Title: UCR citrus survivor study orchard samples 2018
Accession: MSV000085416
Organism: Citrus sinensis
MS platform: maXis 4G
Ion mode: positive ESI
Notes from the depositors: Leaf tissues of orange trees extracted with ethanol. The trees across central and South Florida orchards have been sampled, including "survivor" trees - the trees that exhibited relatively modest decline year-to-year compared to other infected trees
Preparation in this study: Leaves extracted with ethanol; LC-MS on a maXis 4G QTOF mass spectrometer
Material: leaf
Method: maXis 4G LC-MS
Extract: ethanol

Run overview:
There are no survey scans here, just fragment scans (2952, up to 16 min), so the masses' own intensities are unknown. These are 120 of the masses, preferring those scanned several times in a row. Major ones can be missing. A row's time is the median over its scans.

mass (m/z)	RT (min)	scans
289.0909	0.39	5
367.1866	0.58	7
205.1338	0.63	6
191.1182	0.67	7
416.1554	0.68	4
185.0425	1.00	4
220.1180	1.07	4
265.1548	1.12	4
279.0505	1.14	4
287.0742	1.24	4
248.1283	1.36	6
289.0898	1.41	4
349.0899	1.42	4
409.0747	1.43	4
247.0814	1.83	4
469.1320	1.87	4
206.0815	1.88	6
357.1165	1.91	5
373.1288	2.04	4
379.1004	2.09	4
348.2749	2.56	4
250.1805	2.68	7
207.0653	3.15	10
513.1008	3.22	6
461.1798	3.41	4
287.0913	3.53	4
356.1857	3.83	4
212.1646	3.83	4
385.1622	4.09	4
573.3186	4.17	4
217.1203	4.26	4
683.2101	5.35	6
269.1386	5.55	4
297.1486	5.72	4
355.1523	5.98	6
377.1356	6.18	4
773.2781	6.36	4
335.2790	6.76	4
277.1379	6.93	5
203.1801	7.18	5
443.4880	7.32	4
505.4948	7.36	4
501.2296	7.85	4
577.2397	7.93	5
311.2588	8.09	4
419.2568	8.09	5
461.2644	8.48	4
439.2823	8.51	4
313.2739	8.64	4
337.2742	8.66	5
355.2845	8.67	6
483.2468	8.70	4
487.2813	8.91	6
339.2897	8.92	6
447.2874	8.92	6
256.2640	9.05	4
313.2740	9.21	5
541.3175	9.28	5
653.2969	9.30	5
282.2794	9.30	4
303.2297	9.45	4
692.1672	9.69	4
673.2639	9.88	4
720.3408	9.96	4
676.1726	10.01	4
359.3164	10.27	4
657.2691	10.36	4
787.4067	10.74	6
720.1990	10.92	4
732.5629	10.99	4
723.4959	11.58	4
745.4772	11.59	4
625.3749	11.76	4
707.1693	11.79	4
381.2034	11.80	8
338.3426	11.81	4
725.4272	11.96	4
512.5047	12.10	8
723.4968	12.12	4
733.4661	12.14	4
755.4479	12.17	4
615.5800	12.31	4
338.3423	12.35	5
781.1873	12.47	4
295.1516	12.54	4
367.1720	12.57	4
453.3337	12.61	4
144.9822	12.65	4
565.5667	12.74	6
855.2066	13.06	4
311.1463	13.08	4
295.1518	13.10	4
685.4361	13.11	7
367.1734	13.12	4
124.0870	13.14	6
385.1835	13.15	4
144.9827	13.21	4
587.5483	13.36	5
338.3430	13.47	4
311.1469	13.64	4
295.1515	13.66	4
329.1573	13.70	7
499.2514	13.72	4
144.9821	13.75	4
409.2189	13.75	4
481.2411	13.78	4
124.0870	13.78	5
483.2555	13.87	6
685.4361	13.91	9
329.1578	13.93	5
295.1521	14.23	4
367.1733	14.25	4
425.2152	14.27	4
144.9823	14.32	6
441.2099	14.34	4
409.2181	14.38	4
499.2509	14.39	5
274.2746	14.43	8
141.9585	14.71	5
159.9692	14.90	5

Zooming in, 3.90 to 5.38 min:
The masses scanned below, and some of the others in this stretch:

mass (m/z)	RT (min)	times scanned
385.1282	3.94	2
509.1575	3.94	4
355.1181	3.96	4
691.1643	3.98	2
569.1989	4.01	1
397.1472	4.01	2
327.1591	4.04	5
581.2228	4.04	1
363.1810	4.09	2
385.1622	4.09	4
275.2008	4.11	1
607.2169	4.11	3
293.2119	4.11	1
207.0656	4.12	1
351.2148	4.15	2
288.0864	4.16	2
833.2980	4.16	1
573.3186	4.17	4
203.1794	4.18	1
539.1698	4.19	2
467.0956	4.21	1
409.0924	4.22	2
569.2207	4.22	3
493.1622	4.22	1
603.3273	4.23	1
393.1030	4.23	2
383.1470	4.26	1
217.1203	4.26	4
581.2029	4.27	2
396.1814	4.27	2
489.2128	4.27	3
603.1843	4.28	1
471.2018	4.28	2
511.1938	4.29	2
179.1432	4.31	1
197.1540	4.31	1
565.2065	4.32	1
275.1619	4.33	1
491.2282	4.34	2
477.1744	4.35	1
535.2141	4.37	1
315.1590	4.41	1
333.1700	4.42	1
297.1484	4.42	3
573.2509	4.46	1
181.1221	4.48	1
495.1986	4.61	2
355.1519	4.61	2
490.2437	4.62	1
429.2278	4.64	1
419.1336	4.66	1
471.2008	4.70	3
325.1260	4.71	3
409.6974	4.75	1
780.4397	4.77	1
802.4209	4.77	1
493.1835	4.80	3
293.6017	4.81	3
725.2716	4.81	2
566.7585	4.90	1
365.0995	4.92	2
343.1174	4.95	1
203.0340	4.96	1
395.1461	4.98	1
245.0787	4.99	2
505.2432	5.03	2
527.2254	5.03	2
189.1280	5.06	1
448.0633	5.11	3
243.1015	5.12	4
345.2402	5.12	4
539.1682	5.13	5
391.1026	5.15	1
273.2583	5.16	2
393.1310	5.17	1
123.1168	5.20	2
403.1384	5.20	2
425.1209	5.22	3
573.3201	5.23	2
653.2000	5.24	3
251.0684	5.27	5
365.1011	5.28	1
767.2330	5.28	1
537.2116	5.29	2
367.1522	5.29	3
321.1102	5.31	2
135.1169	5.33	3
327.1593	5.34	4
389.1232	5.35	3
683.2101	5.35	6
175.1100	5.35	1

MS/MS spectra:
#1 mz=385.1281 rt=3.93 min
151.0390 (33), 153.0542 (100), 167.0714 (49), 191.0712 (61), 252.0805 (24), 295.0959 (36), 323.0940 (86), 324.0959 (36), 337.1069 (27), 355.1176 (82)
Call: The ion is C21H21O7+.

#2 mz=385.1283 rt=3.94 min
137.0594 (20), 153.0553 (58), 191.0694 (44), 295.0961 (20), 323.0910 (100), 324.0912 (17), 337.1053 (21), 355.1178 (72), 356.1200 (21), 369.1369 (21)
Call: The ion is C21H21O7+.
Assigned peaks:
137.0594 C8H9O2+
153.0553 C8H9O3+
191.0694 C11H11O3+
295.0961 C18H15O4+ (loss of C3H6O3)
323.0910 C19H15O5+ (loss of C2H6O2)
337.1053 C20H17O5+ (loss of CH4O2)
355.1178 C20H19O6+ (loss of CH2O)

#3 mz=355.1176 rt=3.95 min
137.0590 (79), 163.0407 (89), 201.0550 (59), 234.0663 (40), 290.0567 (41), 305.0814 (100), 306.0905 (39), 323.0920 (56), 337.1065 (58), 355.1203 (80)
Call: Neutral losses: H2O to 337.1065, CH4O to 323.0920.

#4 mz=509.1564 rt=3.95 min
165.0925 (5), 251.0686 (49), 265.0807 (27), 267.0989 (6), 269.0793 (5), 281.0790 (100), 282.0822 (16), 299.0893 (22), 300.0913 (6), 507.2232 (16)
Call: Likely metal adduct ion.

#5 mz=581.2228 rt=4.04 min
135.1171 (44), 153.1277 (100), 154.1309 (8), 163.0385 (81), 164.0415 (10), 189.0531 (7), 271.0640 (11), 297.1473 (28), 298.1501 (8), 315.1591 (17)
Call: Likely formula C28H36O13 ([M+H]+, ion C28H37O13+).
Assigned peaks:
135.1171 C10H15+
153.1277 C10H17O+
163.0385 C9H7O3+
297.1473 C19H21O3+
315.1591 C19H23O4+

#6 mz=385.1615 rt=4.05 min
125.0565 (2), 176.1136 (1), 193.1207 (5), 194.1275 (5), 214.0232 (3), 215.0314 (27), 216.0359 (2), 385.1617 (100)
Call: Likely formula C20H26O6 ([M+Na]+, ion C20H26NaO6+).
Ranked candidates for C20H26O6 [M+Na]+:
COc1c(OCC=C(C)CCC(O)C(C)(C)O)ccc2ccc(=O)oc12, p=0.16
COc1cc2ccc(=O)oc2cc1OCC=C(C)CCC(O)C(C)(C)O, p=0.05
COc1cc2ccc(=O)oc2cc1OCC=C(C)C(O)CCC(C)(C)O, p=0.04
other, p=0.75
Assigned peaks:
125.0565 C5H10NaO2+
193.1207 C10H18NaO2+
214.0232 C10H7NaO4+•
215.0314 C10H8NaO4+
385.1617 precursor

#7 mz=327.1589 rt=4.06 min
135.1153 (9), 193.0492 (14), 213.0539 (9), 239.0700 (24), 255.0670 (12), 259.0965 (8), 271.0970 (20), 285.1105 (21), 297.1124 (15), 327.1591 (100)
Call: Likely formula C20H22O4 ([M+H]+, ion C20H23O4+).
Ranked candidates for C20H22O4 [M+H]+:
Dentatin, C=CC(C)(C)c1c2c(c(OC)c3ccc(=O)oc13)C=CC(C)(C)O2, p=0.29
C=CC(C)(C)c1c(OC)c2c(c3ccc(=O)oc13)OC(C)(C)C=C2, p=0.17
other, p=0.54
Assigned peaks:
193.0492 C10H9O4+
213.0539 C13H9O3+
239.0700 C15H11O3+ (loss of C5H12O)
259.0965 C15H15O4+ (loss of C5H8)
271.0970 C16H15O4+ (loss of C4H8)
285.1105 C17H17O4+ (loss of C3H6)
297.1124 C18H17O4+ (loss of C2H6)
327.1591 precursor

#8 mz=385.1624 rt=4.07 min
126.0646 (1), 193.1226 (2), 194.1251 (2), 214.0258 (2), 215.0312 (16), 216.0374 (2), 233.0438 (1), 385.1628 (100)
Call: Likely formula C20H26O6 ([M+Na]+, ion C20H26NaO6+).
Ranked candidates for C20H26O6 [M+Na]+:
COc1c(OCC=C(C)CCC(O)C(C)(C)O)ccc2ccc(=O)oc12, p=0.16
COc1cc2ccc(=O)oc2cc1OCC=C(C)CCC(O)C(C)(C)O, p=0.05
COc1cc2ccc(=O)oc2cc1OCC=C(C)C(O)CCC(C)(C)O, p=0.04
other, p=0.75
Assigned peaks:
193.1226 C12H17O2+
215.0312 C10H8NaO4+
385.1628 precursor

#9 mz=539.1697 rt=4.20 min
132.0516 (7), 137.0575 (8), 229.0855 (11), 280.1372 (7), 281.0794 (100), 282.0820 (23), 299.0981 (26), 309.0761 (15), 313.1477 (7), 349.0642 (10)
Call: The ion is C30H28NaO8+. A better scan would help confirm this.
Assigned peaks:
137.0575 C6H10NaO2+
229.0855 C14H13O3+
309.0761 C18H13O5+

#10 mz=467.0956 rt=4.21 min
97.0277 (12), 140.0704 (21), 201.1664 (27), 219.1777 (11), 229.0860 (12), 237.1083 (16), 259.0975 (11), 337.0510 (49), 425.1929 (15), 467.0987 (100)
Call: Small ions: 140.0704 C7H10NO2+.

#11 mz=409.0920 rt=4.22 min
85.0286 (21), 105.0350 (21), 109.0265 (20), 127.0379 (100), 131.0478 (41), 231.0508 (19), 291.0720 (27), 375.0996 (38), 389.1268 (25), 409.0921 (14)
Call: Small ions: 85.0286 C4H5O2+.

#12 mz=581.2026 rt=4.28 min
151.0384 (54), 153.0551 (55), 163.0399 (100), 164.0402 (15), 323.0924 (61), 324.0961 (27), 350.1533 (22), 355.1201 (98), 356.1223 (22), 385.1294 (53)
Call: Small ions: 153.0551 C8H9O3+.

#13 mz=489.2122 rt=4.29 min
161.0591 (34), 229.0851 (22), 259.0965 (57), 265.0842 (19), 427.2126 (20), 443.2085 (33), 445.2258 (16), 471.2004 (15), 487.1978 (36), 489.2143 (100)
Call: The ion is C26H33O9+.
Ranked candidates for C26H32O9 [M+H]+:
Limonoate A-ring-lactone, CC1(C)OC2CC(=O)OCC23C1CC(=O)C1(C)C3CCC(C)(C(O)c2ccoc2)C12OC2C(=O)O, p=0.14
isolimonoic acid, CC1(C)OCC2(C(O)CC(=O)O)C1CC(=O)C1(C)C2CCC2(C)C(c3ccoc3)OC(=O)C3OC321, p=0.14
Ichangin, CC(C)(O)C1CC(=O)C2(C)C(CCC3(C)C(c4ccoc4)OC(=O)C4OC432)C12COC(=O)CC2O, p=0.08
CC1(C)OC(CC(=O)O)C2(CO)C1CC(=O)C1(C)C2CCC2(C)C(c3ccoc3)OC(=O)C3OC321, p=0.04
other, p=0.60
Assigned peaks:
161.0591 C10H9O2+
229.0851 C14H13O3+
259.0965 C15H15O4+
427.2126 C25H31O6+ (loss of CH2O3)
471.2004 C26H31O8+ (loss of H2O)
489.2143 precursor

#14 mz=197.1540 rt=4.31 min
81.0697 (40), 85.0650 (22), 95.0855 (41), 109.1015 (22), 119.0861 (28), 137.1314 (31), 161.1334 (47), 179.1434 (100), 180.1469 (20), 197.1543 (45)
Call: The ion is C12H21O2+.
Assigned peaks:
81.0697 C6H9+
85.0650 C5H9O+
95.0855 C7H11+
109.1015 C8H13+ (loss of C4H8O2)
119.0861 C9H11+
137.1314 C10H17+ (loss of C2H4O2)
179.1434 C12H19O+ (loss of H2O)
197.1543 precursor

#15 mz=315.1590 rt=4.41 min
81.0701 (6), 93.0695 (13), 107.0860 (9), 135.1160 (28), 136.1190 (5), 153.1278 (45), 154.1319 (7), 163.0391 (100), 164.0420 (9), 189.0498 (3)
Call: The ion is C19H23O4+.
Assigned peaks:
81.0701 C6H9+
93.0695 C7H9+
107.0860 C8H11+
135.1160 C10H15+
153.1278 C10H17O+
163.0391 C9H7O3+

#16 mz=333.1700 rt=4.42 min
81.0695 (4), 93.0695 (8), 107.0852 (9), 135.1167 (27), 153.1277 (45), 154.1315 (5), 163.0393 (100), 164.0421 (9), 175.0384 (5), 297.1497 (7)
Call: Tentatively Marmin, CC(=CCOc1ccc2ccc(=O)oc2c1)CCC(O)C(C)(C)O (C19H24O5, [M+H]+).
Ranked candidates for C19H24O5 [M+H]+:
Marmin, CC(=CCOc1ccc2ccc(=O)oc2c1)CCC(O)C(C)(C)O, p=0.55
other, p=0.45
Assigned peaks:
81.0695 C6H9+
93.0695 C7H9+
107.0852 C8H11+
135.1167 C10H15+
153.1277 C10H17O+
163.0393 C9H7O3+
175.0384 C10H7O3+
297.1497 C19H21O3+ (loss of 2 H2O)

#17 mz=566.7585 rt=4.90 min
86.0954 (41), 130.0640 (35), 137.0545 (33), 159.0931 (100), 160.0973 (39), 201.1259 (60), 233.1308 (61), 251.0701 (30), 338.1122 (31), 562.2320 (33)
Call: Unassigned.

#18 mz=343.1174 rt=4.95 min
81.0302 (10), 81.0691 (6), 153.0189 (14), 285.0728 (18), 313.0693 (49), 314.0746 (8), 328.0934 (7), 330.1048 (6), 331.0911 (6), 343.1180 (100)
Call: Likely formula C19H18O6 ([M+H]+, ion C19H19O6+).
Ranked candidates for C19H18O6 [M+H]+:
6-Demethoxytangeretin, COc1ccc(-c2cc(=O)c3c(OC)cc(OC)c(OC)c3o2)cc1, p=0.22
other, p=0.78
Assigned peaks:
81.0691 C6H9+
153.0189 C7H5O4+
313.0693 C17H13O6+ (loss of C2H6)
328.0934 C18H16O6+•
343.1180 precursor

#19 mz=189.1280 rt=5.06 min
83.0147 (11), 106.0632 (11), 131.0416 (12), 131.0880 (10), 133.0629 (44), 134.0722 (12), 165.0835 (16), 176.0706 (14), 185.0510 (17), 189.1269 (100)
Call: Unknown.

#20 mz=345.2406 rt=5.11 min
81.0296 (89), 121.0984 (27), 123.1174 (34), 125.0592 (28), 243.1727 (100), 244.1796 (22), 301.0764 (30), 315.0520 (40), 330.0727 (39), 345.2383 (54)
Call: Ion formula probably C20H34NaO3+.

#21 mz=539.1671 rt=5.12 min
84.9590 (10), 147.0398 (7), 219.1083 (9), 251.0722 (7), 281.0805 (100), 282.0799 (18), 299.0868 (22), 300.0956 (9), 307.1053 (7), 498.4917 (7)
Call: The ion is C30H28NaO8+.
Assigned peaks:
281.0805 C17H13O4+

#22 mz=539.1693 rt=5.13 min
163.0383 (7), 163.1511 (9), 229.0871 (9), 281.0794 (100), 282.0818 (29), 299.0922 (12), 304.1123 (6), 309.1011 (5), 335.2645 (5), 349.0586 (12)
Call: Ion formula probably C30H28NaO8+.
Assigned peaks:
163.0383 C9H7O3+
299.0922 C17H15O5+

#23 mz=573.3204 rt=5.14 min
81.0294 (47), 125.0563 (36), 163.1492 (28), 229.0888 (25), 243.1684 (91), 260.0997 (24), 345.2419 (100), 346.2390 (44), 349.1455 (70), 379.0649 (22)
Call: Unknown.

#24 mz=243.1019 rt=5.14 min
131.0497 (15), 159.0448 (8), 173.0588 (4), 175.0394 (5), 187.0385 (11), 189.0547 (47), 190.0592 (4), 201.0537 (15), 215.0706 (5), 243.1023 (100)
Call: The ion is C15H15O3+.
Assigned peaks:
131.0497 C9H7O+
159.0448 C10H7O2+ (loss of C5H8O)
173.0588 C11H9O2+ (loss of C4H6O)
175.0394 C10H7O3+ (loss of C5H8)
187.0385 C11H7O3+ (loss of C4H8)
189.0547 C11H9O3+ (loss of C4H6)
201.0537 C12H9O3+ (loss of C3H6)
215.0706 C13H11O3+ (loss of C2H4)
243.1023 precursor

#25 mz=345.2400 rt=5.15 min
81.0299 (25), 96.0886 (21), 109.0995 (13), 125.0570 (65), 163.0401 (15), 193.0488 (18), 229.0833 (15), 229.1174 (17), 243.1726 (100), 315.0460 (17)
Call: Ion formula probably C20H34NaO3+.

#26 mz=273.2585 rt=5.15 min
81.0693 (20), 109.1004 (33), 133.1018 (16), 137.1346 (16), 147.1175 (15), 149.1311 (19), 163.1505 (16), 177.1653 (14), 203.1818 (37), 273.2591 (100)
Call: Small ions: 147.1175 C11H15+, 133.1018 C10H13+, 109.1004 C8H13+, 81.0693 C6H9+.

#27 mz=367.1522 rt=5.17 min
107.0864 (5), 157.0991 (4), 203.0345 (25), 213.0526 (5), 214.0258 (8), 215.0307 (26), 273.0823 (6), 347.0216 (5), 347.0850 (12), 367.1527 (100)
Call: Ion formula probably C20H24NaO5+.
Assigned peaks:
107.0864 C8H11+
203.0345 C11H7O4+
213.0526 C11H10NaO3+
215.0307 C10H8NaO4+
367.1527 precursor

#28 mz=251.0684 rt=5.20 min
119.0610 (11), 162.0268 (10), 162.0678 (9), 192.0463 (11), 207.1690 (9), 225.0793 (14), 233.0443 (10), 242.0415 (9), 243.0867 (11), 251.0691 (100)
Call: The ion is C14H12NaO3+. Another ion of the same compound would help confirm this.

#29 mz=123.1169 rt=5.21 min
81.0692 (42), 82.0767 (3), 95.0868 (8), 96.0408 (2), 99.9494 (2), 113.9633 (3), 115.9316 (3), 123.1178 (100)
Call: The ion is C9H15+. A better scan would help confirm this.
Assigned peaks:
81.0692 C6H9+ (loss of C3H6)
123.1178 precursor

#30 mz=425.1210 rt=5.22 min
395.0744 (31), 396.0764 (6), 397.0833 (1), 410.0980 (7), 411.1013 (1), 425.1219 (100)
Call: [M+Na]+ of C21H22O8, probably Nobiletin, COc1ccc(-c2cc(=O)c3c(OC)c(OC)c(OC)c(OC)c3o2)cc1OC.
Ranked candidates for C21H22O8 [M+Na]+:
Nobiletin, COc1ccc(-c2cc(=O)c3c(OC)c(OC)c(OC)c(OC)c3o2)cc1OC, p=0.72
other, p=0.28
Assigned peaks:
395.0744 C19H16NaO8+ (loss of C2H6)
410.0980 C20H19NaO8+•
425.1219 precursor

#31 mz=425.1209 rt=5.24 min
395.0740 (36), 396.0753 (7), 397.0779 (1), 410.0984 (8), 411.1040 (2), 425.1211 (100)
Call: [M+Na]+ of C21H22O8, probably Nobiletin, COc1ccc(-c2cc(=O)c3c(OC)c(OC)c(OC)c(OC)c3o2)cc1OC.
Ranked candidates for C21H22O8 [M+Na]+:
Nobiletin, COc1ccc(-c2cc(=O)c3c(OC)c(OC)c(OC)c(OC)c3o2)cc1OC, p=0.72
other, p=0.28
Assigned peaks:
395.0740 C19H16NaO8+ (loss of C2H6)
410.0984 C20H19NaO8+•
425.1211 precursor

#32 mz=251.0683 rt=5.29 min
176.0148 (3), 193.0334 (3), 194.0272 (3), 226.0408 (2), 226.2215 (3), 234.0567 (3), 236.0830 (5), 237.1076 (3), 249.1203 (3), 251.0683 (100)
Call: The ion is C14H12NaO3+. Another ion of the same compound would help confirm this.

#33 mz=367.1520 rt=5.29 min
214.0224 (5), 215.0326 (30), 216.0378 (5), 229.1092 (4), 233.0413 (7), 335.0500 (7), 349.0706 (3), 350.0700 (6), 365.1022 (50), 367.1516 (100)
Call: Ion formula probably C20H24NaO5+.

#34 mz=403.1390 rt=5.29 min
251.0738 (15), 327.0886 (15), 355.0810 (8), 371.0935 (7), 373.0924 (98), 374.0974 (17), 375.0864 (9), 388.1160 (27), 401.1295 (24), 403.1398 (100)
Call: Elutes with scan 30, and together they fit one molecule, C21H22O8, as [M+Na]+ there and [M+H]+ here. The ion is then C21H23O8+.
Ranked candidates for C21H22O8 [M+H]+:
Hexamethylquercetagetin, COc1ccc(-c2oc3cc(OC)c(OC)c(OC)c3c(=O)c2OC)cc1OC, p=0.07
COc1ccc(OC)c(-c2cc(=O)c3c(OC)c(OC)c(OC)c(OC)c3o2)c1, p=0.05
Nobiletin, COc1ccc(-c2cc(=O)c3c(OC)c(OC)c(OC)c(OC)c3o2)cc1OC, p=0.04
other, p=0.84
Assigned peaks:
355.0810 C19H15O7+
373.0924 C19H17O8+ (loss of C2H6)
388.1160 C20H20O8+•
403.1398 precursor

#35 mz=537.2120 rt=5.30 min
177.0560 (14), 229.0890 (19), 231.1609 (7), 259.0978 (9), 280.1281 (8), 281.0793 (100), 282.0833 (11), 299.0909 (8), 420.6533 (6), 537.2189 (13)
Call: Ion formula probably C28H34NaO9+. A better scan would help confirm this.
Assigned peaks:
299.0909 C17H15O5+

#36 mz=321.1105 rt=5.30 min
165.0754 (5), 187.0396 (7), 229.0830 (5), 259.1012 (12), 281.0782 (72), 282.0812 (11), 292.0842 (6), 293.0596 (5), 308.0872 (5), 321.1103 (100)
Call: Ion formula probably C18H18NaO4+. A better scan would help confirm this.
Assigned peaks:
187.0396 C11H7O3+
229.0830 C12H14NaO3+ (loss of C6H4O)
281.0782 C15H14NaO4+ (loss of C3H4)
321.1103 precursor

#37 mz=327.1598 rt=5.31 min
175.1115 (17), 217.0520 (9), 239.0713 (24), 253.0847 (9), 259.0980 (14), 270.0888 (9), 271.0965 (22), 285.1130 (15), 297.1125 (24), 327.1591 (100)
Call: Likely formula C20H22O4 ([M+H]+, ion C20H23O4+).

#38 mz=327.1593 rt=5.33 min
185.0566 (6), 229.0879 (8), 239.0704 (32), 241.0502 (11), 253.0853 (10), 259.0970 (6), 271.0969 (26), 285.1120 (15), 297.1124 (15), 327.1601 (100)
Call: Likely formula C20H22O4 ([M+H]+, ion C20H23O4+).
Ranked candidates for C20H22O4 [M+H]+:
Dentatin, C=CC(C)(C)c1c2c(c(OC)c3ccc(=O)oc13)C=CC(C)(C)O2, p=0.29
C=CC(C)(C)c1c(OC)c2c(c3ccc(=O)oc13)OC(C)(C)C=C2, p=0.17
other, p=0.54
Assigned peaks:
239.0704 C15H11O3+ (loss of C5H12O)
241.0502 C14H9O4+ (loss of C6H14)
253.0853 C16H13O3+ (loss of C4H10O)
259.0970 C15H15O4+ (loss of C5H8)
271.0969 C16H15O4+ (loss of C4H8)
285.1120 C17H17O4+ (loss of C3H6)
297.1124 C18H17O4+ (loss of C2H6)
327.1601 precursor

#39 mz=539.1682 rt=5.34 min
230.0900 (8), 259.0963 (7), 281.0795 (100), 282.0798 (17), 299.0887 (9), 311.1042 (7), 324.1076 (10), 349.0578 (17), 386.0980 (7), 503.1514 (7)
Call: The ion is C30H28NaO8+.
Assigned peaks:
259.0963 C15H15O4+
299.0887 C15H16NaO5+
311.1042 C20H16NaO2+

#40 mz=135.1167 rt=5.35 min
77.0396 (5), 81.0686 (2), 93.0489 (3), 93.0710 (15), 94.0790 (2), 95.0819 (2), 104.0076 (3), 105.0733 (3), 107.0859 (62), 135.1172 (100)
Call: The ion is C10H15+.
Assigned peaks:
107.0859 C8H11+ (loss of C2H4)
135.1172 precursor

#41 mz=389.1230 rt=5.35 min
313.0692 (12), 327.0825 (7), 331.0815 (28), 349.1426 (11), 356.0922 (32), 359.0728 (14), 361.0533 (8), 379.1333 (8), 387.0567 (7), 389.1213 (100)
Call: Ion formula probably C20H21O8+.

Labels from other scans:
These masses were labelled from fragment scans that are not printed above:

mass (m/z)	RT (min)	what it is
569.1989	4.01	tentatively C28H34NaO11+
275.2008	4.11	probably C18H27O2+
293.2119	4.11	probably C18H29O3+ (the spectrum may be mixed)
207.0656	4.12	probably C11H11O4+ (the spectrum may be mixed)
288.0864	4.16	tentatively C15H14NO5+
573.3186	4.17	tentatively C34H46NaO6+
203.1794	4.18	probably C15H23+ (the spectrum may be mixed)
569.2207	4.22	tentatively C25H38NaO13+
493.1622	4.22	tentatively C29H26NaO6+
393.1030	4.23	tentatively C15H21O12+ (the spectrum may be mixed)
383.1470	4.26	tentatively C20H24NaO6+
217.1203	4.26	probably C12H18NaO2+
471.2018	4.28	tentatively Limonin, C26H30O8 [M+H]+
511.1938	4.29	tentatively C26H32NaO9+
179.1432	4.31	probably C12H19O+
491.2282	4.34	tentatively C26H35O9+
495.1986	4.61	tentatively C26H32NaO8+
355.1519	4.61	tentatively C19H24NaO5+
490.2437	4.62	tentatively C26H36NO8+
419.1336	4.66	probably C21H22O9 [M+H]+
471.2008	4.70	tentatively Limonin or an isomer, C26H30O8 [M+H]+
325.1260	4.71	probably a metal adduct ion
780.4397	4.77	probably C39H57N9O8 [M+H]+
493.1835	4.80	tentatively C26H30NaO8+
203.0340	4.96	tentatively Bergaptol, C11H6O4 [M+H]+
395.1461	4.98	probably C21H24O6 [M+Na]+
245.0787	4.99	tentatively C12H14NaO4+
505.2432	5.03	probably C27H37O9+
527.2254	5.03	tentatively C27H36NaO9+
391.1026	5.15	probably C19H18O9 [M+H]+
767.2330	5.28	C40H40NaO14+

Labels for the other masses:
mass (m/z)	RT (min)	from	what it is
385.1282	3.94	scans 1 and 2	probably C21H21O7+
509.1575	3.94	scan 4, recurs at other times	probably a metal adduct ion (perhaps background, or a peak's tail)
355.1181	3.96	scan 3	not assigned
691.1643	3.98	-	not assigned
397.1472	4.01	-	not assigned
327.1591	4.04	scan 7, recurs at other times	probably C20H22O4 [M+H]+ (perhaps background, or a peak's tail)
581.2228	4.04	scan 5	probably C28H36O13 [M+H]+
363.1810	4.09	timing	probably [M+H]+ of the molecule that gives 385.1622 (C20H26O6)
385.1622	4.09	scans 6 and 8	probably C20H26O6 [M+Na]+
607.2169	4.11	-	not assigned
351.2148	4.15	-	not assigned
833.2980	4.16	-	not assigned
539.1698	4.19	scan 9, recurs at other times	probably C30H28NaO8+ (perhaps background, or a peak's tail)
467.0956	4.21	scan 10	not assigned
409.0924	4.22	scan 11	not assigned
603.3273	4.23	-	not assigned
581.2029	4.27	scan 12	not assigned
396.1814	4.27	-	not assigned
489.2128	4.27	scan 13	C26H33O9+
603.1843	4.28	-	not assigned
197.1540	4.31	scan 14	C12H21O2+
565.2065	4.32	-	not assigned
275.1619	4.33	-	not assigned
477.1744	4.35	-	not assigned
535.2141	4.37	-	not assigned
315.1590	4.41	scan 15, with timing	probably [M+H-H2O]+ of the molecule that gives 333.1700 (tentatively Marmin)
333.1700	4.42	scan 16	tentatively Marmin, C19H24O5 [M+H]+
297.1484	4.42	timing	probably [M+H-2H2O]+ of the molecule that gives 333.1700 (tentatively Marmin)
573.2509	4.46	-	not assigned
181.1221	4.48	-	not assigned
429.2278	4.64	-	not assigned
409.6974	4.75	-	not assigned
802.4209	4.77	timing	probably [M+Na]+ of the molecule that gives 780.4397 (C39H57N9O8)
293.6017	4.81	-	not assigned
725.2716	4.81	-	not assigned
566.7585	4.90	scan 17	not assigned
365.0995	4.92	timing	probably [M+Na]+ of the molecule that gives 343.1174 (C19H18O6)
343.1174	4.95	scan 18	probably C19H18O6 [M+H]+
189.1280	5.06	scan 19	not assigned
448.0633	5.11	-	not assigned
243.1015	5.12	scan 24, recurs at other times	C15H15O3+ (perhaps background, or a peak's tail)
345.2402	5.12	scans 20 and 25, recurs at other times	tentatively C20H34NaO3+ (perhaps background, or a peak's tail)
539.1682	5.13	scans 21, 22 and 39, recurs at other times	C30H28NaO8+ (perhaps background, or a peak's tail)
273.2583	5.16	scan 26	not assigned
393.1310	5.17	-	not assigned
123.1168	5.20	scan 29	probably C9H15+
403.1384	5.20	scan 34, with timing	probably [M+H]+ of the molecule that gives 425.1209 (likely Nobiletin)
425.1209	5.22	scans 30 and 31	likely Nobiletin, C21H22O8 [M+Na]+
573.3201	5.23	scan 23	not assigned
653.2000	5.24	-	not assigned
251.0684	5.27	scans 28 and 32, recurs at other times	probably C14H12NaO3+ (perhaps background, or a peak's tail)
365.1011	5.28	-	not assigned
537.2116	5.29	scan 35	tentatively C28H34NaO9+
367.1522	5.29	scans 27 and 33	tentatively C20H24NaO5+
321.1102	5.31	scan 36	tentatively C18H18NaO4+
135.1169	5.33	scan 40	C10H15+
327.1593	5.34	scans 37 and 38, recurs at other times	probably C20H22O4 [M+H]+ (perhaps background, or a peak's tail)
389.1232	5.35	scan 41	tentatively C20H21O8+
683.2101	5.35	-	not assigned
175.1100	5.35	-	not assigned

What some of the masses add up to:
- At 4.09 min, 2 masses probably come from one molecule, C20H26O6: 385.1622 [M+Na]+ and 363.1810 [M+H]+.
- At 4.42 min, 3 masses probably come from one molecule, tentatively Marmin (C19H24O5): 333.1700 [M+H]+, 315.1590 [M+H-H2O]+ and 297.1484 [M+H-2H2O]+.
- At 4.77 min, 2 masses probably come from one molecule, C39H57N9O8: 780.4397 [M+H]+ and 802.4209 [M+Na]+.
- At 4.95 min, 2 masses probably come from one molecule, C19H18O6: 343.1174 [M+H]+ and 365.0995 [M+Na]+.
- At 5.22 min, 2 masses probably come from one molecule, likely Nobiletin (C21H22O8): 425.1209 [M+Na]+ and 403.1384 [M+H]+.